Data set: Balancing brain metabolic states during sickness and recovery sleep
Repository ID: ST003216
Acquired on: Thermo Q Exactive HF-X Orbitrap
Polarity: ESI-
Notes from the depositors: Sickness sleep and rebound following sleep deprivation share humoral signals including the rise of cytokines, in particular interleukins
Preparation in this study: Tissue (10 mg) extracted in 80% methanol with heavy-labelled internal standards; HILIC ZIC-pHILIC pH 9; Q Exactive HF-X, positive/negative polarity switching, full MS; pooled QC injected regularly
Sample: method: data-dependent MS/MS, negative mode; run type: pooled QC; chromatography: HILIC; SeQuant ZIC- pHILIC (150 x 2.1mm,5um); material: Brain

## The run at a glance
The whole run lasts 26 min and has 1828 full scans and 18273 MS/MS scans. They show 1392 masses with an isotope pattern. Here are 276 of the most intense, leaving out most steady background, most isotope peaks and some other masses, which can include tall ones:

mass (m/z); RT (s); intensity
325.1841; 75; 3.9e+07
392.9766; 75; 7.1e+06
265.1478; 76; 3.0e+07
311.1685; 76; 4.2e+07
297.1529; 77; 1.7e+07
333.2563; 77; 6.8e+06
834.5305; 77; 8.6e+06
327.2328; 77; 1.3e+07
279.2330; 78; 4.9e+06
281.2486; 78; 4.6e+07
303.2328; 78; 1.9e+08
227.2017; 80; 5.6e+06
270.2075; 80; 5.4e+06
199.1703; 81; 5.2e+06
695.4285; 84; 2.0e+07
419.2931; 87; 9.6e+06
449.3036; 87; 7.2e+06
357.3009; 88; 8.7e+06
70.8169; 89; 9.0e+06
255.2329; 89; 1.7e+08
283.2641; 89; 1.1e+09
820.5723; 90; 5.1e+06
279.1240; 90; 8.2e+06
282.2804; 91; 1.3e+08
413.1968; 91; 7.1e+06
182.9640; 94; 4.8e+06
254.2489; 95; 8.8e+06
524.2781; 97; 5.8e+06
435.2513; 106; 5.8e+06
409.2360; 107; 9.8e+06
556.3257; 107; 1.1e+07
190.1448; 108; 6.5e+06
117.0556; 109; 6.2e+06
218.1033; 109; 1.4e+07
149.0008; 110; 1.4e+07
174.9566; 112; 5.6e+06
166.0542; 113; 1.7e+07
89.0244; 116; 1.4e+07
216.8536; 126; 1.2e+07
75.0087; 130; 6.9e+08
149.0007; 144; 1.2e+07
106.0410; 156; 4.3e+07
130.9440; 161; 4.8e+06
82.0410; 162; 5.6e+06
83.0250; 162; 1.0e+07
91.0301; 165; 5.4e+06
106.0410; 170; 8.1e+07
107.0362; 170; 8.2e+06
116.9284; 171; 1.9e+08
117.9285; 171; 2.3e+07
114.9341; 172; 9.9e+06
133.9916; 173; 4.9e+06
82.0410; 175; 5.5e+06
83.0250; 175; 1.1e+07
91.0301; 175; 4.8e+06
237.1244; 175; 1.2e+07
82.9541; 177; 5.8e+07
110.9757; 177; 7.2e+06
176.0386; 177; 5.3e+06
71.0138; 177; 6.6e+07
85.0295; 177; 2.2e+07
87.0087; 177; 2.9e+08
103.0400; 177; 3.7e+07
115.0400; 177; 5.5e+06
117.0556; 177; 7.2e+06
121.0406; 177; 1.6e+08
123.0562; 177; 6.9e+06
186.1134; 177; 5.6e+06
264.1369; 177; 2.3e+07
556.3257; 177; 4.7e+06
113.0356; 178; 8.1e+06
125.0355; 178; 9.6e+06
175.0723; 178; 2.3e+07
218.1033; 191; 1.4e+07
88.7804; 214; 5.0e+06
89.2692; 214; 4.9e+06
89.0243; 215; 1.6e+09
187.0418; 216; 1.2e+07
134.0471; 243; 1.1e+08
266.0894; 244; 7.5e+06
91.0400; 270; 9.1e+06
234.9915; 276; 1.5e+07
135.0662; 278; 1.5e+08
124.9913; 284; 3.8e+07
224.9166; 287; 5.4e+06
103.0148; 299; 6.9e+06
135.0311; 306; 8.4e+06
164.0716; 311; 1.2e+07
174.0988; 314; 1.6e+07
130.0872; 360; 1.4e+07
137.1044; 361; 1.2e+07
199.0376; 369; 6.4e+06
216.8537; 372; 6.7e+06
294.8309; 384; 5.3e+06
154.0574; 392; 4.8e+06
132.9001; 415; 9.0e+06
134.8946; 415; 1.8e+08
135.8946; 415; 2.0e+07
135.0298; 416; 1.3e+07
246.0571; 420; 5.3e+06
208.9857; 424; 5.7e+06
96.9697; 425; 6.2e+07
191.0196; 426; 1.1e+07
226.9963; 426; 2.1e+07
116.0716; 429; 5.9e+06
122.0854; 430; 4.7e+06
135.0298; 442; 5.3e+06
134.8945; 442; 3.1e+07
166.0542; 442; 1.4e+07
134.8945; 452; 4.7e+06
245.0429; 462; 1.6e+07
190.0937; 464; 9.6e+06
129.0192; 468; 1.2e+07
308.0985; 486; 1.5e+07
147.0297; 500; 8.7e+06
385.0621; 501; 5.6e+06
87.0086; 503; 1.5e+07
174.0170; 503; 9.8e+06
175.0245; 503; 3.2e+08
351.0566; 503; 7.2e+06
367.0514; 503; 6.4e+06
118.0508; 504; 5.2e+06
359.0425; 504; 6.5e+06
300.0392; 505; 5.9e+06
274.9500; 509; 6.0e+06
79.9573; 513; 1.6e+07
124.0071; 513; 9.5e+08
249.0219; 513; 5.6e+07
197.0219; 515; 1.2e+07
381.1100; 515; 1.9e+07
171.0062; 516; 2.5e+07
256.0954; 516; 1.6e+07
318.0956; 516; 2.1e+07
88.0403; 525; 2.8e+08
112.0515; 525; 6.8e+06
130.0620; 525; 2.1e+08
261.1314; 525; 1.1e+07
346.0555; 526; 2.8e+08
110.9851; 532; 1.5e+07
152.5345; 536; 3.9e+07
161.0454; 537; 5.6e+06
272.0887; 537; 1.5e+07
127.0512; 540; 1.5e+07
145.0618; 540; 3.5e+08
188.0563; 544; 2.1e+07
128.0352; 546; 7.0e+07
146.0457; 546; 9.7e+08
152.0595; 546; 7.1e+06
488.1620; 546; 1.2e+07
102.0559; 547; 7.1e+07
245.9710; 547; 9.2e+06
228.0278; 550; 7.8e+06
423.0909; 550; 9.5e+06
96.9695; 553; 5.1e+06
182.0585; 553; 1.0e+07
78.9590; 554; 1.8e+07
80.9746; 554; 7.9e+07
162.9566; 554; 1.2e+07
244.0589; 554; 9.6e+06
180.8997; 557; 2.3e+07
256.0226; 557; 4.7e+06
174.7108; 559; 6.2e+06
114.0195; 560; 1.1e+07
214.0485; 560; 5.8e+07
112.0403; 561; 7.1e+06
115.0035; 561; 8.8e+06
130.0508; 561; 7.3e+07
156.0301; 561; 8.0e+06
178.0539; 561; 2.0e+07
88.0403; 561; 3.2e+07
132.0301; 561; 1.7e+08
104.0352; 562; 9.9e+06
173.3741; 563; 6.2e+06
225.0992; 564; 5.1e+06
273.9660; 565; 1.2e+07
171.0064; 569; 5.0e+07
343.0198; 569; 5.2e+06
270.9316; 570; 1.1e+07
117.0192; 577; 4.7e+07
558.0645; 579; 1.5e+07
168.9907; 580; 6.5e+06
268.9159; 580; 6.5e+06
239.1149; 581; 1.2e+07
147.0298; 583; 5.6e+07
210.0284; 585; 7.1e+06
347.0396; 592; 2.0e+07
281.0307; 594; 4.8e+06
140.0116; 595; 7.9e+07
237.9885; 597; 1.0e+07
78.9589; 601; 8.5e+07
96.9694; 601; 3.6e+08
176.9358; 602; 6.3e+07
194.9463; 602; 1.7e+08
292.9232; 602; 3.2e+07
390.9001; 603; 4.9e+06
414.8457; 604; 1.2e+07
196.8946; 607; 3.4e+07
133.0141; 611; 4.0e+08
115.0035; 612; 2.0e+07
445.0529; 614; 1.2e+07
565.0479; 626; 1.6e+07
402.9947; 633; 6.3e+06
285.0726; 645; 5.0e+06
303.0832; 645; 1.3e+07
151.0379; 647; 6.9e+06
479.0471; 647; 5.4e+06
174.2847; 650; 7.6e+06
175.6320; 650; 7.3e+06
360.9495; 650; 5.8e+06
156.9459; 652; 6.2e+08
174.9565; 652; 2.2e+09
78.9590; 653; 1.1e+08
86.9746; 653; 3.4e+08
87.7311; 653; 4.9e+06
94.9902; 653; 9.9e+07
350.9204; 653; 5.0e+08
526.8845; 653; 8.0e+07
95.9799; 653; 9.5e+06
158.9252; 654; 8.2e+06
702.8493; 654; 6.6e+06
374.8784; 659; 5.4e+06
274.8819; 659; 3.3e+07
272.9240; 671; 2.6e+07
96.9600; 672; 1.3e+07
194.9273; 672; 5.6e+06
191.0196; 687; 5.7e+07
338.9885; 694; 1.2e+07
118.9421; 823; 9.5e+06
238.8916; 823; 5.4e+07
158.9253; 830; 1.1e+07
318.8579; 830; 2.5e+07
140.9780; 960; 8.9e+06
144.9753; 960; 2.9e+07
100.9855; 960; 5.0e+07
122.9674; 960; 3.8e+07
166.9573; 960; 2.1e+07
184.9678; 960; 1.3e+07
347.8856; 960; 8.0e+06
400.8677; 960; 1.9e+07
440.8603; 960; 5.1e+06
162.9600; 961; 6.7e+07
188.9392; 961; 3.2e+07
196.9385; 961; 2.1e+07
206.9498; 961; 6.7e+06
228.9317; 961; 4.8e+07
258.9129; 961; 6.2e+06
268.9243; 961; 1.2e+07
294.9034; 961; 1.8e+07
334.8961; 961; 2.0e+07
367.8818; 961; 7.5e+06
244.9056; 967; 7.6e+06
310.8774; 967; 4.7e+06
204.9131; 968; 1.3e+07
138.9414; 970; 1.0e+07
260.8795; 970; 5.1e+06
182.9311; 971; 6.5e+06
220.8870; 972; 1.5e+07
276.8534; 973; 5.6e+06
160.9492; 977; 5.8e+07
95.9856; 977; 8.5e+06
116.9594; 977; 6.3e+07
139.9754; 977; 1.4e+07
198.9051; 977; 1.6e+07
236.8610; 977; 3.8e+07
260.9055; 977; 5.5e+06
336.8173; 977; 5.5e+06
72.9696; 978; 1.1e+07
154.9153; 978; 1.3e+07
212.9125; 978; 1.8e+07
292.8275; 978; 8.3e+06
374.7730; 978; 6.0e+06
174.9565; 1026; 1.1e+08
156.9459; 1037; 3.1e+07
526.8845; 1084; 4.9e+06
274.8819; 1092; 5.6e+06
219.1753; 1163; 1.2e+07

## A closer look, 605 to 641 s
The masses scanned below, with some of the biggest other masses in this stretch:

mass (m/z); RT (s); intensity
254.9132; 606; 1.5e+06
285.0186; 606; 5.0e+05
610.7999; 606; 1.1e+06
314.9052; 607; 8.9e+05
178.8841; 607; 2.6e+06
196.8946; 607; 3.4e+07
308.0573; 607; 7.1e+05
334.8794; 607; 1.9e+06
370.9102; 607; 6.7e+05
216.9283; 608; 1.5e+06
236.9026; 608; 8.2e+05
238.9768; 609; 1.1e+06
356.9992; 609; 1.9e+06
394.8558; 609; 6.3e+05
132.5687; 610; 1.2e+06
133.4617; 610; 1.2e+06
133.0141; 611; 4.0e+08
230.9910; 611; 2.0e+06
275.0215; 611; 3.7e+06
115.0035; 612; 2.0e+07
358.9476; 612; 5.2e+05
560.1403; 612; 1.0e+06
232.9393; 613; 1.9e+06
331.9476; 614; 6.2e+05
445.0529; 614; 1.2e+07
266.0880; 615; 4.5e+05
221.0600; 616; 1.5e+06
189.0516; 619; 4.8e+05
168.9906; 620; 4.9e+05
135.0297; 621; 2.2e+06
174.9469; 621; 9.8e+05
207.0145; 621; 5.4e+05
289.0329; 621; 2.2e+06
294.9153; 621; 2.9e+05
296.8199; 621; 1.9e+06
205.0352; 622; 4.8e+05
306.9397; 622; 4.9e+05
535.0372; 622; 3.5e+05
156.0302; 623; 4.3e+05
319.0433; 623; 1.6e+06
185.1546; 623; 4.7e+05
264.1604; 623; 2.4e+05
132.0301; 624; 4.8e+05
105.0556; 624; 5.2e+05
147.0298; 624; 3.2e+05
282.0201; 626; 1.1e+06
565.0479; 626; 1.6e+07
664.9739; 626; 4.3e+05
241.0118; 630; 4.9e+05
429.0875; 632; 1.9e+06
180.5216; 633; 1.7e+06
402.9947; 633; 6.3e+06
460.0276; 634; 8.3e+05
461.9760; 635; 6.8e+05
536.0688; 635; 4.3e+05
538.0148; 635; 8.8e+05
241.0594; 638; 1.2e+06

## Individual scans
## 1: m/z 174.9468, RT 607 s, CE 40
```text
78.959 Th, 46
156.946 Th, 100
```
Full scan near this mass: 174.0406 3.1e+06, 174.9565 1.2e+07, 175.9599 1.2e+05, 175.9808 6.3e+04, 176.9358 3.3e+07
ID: Likely inorganic or metal-containing ion. The spectrum may be mixed.

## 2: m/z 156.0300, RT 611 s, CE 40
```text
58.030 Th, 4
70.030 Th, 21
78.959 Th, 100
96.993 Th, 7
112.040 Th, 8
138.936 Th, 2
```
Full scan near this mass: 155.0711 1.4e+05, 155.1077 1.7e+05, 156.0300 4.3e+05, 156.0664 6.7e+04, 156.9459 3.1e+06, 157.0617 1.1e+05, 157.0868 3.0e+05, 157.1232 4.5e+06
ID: C6H6NO4-; most likely C6H7NO4 as [M-H]-. No structure assigned. Much of the strong signal is not assigned to this ion.

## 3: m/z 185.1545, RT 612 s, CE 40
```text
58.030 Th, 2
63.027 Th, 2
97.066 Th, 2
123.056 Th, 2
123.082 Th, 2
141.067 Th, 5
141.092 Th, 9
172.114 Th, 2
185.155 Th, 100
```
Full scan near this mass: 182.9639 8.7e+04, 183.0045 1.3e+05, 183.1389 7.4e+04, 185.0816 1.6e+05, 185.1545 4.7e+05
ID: C11H21O2-; most likely C11H22O2 as [M-H]-. No structure assigned. A better scan would help confirm this.
Peaks: 185.155 C11H21O2- precursor | 141.092 C8H13O2- | 123.082 C8H11O- | 97.066 C6H9O-

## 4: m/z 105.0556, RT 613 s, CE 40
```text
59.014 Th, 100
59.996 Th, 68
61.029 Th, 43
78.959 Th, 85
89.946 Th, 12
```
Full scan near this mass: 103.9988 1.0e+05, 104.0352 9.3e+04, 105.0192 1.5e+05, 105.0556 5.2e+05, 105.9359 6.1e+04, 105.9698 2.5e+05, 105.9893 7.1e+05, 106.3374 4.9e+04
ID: [M-H]- of C4H10O3; a weak lead is Diethylene glycol, OCCOCCO or something close to it.

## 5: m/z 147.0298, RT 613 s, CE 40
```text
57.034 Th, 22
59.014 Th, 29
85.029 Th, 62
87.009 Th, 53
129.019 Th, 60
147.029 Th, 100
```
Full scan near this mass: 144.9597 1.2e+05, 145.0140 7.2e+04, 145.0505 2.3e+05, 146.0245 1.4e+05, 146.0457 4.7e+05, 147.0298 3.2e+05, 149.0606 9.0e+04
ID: Composition C5H7O5-; not identified further.
Peaks: 147.029 C5H7O5- precursor | 129.019 C5H5O4- | 87.009 C3H3O3- | 85.029 C4H5O2- | 59.014 C2H3O2- | 57.034 C3H5O-

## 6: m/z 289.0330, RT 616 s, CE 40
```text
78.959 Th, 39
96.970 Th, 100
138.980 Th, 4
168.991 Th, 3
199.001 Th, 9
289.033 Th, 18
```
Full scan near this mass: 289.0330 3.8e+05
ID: [M-H]- of C7H15O10P; best candidate, uncertain: Sedoheptulose 7-phosphate, O=C(CO)C(O)C(O)C(O)C(O)COP(=O)(O)O. Likely class: Organooxygen compounds.
Possible structures for C7H15O10P [M-H]- (probability): Sedoheptulose 7-phosphate, O=C(CO)C(O)C(O)C(O)C(O)COP(=O)(O)O: 56% | O=P(O)(O)OCC1OC(O)(CO)C(O)C(O)C1O: 5% | other: 39%
Peaks: 289.033 C7H14O10P- precursor | 199.001 C4H8O7P- | 138.980 C2H4O5P- | 96.970 H2O4P- | 78.959 O3P-

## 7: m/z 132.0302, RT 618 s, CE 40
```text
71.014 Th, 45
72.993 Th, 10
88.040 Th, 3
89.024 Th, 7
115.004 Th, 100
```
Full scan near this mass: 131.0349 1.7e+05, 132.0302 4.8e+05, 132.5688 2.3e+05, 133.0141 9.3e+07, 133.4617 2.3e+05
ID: Composition C4H6NO4-; not identified further.
Peaks: 115.004 C4H3O4- | 89.024 C3H5O3- | 72.993 C2HO3- | 71.014 C3H3O2-

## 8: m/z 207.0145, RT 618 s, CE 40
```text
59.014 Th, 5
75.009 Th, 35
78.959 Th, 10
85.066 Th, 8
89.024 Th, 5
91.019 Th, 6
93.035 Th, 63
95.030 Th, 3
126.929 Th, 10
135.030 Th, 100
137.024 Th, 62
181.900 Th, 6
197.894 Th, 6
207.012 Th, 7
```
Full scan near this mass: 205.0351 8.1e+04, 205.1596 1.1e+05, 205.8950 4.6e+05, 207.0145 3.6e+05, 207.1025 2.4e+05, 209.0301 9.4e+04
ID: C6H7O8-; most likely C6H8O8 as [M-H]-. No structure assigned.

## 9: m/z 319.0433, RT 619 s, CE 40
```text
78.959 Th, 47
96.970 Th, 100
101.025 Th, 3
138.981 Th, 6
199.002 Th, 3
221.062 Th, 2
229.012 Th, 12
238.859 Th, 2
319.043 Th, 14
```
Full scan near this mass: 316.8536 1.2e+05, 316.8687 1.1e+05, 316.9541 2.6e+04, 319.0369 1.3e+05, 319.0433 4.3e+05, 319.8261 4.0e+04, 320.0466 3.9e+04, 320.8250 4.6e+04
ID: C8H16O11P-; most likely C8H17O11P as [M-H]-. No structure assigned. Likely class: Organooxygen compounds.
Possible structures for C8H17O11P [M-H]- (probability): O=C(C(O)C(O)COP(=O)(O)O)C(O)C(O)C(O)CO (in silico): 9% | O=P(O)(O)OC1OC(C(O)C(O)CO)C(O)C(O)C1O: 4% | other: 87%
Peaks: 319.043 C8H16O11P- precursor | 229.012 C5H10O8P- | 138.981 C2H4O5P- | 96.970 H2O4P- | 78.959 O3P-

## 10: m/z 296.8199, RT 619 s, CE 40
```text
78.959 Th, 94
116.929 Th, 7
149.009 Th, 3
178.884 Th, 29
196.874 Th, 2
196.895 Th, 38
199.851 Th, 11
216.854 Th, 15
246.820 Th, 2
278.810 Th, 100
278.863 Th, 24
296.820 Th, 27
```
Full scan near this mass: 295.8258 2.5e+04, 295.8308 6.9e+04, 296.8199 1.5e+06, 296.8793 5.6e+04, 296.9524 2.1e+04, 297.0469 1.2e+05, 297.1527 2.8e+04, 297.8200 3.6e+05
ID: Likely inorganic or metal-containing ion.

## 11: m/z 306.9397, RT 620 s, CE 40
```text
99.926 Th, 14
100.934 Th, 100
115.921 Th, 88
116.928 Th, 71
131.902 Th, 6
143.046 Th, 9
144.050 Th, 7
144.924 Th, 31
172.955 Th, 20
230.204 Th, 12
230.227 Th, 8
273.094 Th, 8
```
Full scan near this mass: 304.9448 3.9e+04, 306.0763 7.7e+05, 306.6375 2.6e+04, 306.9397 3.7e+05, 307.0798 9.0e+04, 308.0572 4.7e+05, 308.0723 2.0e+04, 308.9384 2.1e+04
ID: Likely inorganic or metal-containing ion.

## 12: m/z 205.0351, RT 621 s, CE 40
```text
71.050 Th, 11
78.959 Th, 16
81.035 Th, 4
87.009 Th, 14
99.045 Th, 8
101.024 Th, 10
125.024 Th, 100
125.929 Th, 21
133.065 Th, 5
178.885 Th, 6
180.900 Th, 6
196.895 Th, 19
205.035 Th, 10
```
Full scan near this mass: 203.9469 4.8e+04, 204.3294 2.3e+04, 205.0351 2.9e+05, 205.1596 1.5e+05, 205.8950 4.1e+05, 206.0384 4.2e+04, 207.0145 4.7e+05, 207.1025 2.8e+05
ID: [M-H]- of C7H10O7. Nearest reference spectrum 2-methylcitrate, CC(C(=O)O)C(O)(CC(=O)O)C(=O)O; the fit is partial, so an isomer is as likely.
Peaks: 205.035 C7H9O7- precursor | 125.024 C6H5O3- | 101.024 C4H5O3- | 99.045 C5H7O2- | 87.009 C3H3O3- | 81.035 C5H5O- | 71.050 C4H7O-

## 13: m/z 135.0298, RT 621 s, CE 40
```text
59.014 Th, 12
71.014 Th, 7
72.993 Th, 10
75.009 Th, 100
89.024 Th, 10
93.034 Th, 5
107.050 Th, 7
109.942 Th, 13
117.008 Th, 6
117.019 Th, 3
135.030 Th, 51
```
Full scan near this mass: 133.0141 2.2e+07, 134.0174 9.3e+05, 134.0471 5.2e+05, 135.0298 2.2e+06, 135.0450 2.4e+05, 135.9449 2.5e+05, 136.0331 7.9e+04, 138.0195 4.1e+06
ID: C4H8O5, seen as [M-H]-. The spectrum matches Threonic acid, O=C(O)C(O)C(O)CO (MSI level 2).
Peaks: 135.030 C4H7O5- precursor | 117.019 C4H5O4- | 89.024 C3H5O3- | 75.009 C2H3O3- | 72.993 C2HO3- | 71.014 C3H3O2- | 59.014 C2H3O2- acetate or sugar cross-ring ion

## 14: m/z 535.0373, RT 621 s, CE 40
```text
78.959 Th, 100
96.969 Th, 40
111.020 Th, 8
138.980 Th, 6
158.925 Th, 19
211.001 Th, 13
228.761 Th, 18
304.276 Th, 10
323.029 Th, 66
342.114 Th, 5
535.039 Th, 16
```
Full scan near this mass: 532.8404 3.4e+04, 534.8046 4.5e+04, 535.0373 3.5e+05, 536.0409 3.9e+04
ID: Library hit: UDP-xylose; C14H22N2O16P2; [M-H]-; O=c1ccn(C2OC(COP(=O)(O)OP(=O)(O)OC3OCC(O)C(O)C3O)C(O)C2O)c(=O)[nH]1. Stereochemistry is not determined.
Peaks: 535.039 C14H21N2O16P2- precursor | 323.029 C9H12N2O9P- | 211.001 C5H8O7P- | 138.980 C2H4O5P- | 111.020 C4H3N2O2- | 96.969 H2O4P- | 78.959 O3P-

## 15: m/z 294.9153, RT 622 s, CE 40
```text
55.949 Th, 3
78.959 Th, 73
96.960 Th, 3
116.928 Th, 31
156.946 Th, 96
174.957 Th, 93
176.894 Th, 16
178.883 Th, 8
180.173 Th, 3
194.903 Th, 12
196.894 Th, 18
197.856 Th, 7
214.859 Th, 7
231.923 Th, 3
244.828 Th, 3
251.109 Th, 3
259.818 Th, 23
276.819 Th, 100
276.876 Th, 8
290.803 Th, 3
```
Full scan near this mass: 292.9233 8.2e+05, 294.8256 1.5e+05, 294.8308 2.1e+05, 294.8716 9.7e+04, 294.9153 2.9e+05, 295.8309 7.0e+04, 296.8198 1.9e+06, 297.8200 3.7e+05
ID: Likely inorganic or metal-containing ion. The spectrum may be mixed.

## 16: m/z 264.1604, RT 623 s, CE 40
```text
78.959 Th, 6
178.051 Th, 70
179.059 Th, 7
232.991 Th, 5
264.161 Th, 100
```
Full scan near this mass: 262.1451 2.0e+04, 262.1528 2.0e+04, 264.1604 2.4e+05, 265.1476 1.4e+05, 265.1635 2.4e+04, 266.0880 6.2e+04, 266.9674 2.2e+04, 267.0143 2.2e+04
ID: Best ion formula, uncertain: C15H22NO3-.
Peaks: 264.161 C15H22NO3- precursor | 179.059 C9H9NO3-• | 178.051 C9H8NO3-

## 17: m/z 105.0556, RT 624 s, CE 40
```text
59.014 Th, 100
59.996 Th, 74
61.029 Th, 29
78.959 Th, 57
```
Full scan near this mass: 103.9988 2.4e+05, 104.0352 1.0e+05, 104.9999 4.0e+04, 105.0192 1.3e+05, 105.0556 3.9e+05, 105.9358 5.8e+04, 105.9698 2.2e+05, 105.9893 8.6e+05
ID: [M-H]- of C4H10O3; a weak lead is Diethylene glycol, OCCOCCO or something close to it.

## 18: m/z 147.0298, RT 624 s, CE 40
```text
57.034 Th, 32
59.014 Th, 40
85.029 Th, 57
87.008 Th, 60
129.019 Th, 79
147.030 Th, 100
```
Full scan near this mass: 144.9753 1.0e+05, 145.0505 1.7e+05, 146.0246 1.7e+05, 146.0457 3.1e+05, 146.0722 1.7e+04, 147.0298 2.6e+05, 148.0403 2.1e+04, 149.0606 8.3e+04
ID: Composition C5H7O5-; not identified further.
Peaks: 147.030 C5H7O5- precursor | 129.019 C5H5O4- | 87.008 C3H3O3- | 85.029 C4H5O2- | 59.014 C2H3O2- | 57.034 C3H5O-

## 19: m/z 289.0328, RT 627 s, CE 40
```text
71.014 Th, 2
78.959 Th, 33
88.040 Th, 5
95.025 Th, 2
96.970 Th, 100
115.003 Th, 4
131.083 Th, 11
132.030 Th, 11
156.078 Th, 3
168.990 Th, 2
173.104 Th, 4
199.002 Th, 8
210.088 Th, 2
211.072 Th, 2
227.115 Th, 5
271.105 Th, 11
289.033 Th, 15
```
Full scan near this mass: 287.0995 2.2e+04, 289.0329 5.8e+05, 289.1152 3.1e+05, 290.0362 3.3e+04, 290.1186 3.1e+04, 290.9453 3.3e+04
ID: C7H14O10P-; most likely C7H15O10P as [M-H]-. No structure assigned.
Possible structures for C7H15O10P [M-H]- (probability): Sedoheptulose 7-phosphate, O=C(CO)C(O)C(O)C(O)C(O)COP(=O)(O)O: 49% | O=P(O)(O)OCC1OC(O)(CO)C(O)C(O)C1O: 4% | other: 47%
Peaks: 289.033 C7H14O10P- precursor | 199.002 C4H8O7P- | 96.970 H2O4P- | 78.959 O3P-

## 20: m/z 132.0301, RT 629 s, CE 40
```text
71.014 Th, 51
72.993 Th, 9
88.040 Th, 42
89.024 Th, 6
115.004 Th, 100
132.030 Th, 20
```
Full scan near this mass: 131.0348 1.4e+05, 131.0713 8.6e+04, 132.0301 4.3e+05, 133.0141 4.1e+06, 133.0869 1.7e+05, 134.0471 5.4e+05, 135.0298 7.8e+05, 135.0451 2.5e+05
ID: Composition C4H6NO4-; not identified further.
Peaks: 132.030 C4H6NO4- precursor | 115.004 C4H3O4- | 89.024 C3H5O3- | 88.040 C3H6NO2- | 72.993 C2HO3- | 71.014 C3H3O2-

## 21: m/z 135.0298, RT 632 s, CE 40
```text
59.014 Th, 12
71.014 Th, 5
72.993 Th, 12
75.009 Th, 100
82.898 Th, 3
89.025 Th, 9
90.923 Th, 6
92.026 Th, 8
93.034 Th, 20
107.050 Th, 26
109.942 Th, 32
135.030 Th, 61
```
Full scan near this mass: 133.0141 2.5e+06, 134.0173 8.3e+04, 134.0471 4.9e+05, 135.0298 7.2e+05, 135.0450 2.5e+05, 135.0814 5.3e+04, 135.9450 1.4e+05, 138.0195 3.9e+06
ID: Composition C4H7O5-; not identified further.
Peaks: 135.030 C4H7O5- precursor | 89.025 C3H5O3- | 75.009 C2H3O3- | 72.993 C2HO3- | 71.014 C3H3O2- | 59.014 C2H3O2-

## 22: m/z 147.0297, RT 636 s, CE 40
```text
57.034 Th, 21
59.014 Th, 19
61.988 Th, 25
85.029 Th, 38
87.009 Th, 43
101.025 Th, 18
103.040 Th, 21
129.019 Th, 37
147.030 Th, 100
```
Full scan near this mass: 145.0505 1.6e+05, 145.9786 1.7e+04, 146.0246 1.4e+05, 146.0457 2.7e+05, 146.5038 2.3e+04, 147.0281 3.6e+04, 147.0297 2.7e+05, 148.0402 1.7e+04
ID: Composition C5H7O5-; not identified further.
Peaks: 147.030 C5H7O5- precursor | 129.019 C5H5O4- | 103.040 C4H7O3- | 101.025 C4H5O3- | 87.009 C3H3O3- | 85.029 C4H5O2- | 59.014 C2H3O2- | 57.034 C3H5O-

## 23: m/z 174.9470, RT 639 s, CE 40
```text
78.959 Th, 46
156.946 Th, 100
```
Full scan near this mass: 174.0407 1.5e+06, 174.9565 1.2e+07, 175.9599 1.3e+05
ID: Likely inorganic or metal-containing ion. The spectrum may be mixed.

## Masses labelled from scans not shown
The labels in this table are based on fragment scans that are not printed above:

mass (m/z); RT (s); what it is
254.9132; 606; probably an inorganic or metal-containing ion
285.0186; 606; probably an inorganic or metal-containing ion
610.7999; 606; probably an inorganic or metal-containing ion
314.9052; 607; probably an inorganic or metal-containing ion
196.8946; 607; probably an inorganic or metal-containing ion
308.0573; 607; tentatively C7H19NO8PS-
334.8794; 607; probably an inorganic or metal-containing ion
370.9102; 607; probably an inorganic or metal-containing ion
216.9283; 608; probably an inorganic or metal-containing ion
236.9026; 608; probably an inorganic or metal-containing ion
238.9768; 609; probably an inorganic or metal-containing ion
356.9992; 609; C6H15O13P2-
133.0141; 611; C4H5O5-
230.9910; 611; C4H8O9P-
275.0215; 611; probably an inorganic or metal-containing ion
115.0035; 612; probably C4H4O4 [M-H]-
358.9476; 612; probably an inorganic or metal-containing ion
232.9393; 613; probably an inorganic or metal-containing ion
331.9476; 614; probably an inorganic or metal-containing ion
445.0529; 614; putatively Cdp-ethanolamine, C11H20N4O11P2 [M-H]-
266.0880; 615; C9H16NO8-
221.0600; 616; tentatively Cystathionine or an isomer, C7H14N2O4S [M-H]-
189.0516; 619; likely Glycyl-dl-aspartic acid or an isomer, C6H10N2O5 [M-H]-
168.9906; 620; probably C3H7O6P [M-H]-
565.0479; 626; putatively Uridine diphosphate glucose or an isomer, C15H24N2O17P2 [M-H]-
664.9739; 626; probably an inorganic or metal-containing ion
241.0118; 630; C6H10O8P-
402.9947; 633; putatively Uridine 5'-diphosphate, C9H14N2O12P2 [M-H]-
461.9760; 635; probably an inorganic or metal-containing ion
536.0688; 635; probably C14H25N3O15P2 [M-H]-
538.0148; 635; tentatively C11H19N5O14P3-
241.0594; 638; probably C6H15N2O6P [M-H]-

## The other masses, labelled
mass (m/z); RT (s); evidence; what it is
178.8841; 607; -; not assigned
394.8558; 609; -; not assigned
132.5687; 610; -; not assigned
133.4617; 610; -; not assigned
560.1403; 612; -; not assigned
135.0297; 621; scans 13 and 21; putatively Threonic acid, C4H8O5 [M-H]-
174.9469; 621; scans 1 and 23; probably an inorganic or metal-containing ion
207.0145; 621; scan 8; probably C6H8O8 [M-H]-
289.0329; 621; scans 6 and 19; tentatively Sedoheptulose 7-phosphate, C7H15O10P [M-H]-
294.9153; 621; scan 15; probably an inorganic or metal-containing ion
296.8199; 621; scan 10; probably an inorganic or metal-containing ion
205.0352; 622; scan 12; tentatively 2-methylcitrate or an isomer, C7H10O7 [M-H]-
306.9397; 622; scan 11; probably an inorganic or metal-containing ion
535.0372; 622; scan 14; putatively UDP-xylose or an isomer, C14H22N2O16P2 [M-H]-
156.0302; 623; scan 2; probably C6H7NO4 [M-H]- (the spectrum may be mixed)
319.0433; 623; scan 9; probably C8H17O11P [M-H]-
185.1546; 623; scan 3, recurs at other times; probably C11H22O2 [M-H]- (perhaps background, or a peak's tail)
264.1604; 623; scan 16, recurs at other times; tentatively C15H22NO3- (perhaps background, or a peak's tail)
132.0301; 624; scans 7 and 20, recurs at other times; C4H6NO4- (perhaps background, or a peak's tail)
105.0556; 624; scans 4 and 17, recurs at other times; tentatively Diethylene glycol or an isomer, C4H10O3 [M-H]-, usually a lab contaminant (perhaps background, or a peak's tail)
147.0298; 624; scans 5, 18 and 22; C5H7O5-
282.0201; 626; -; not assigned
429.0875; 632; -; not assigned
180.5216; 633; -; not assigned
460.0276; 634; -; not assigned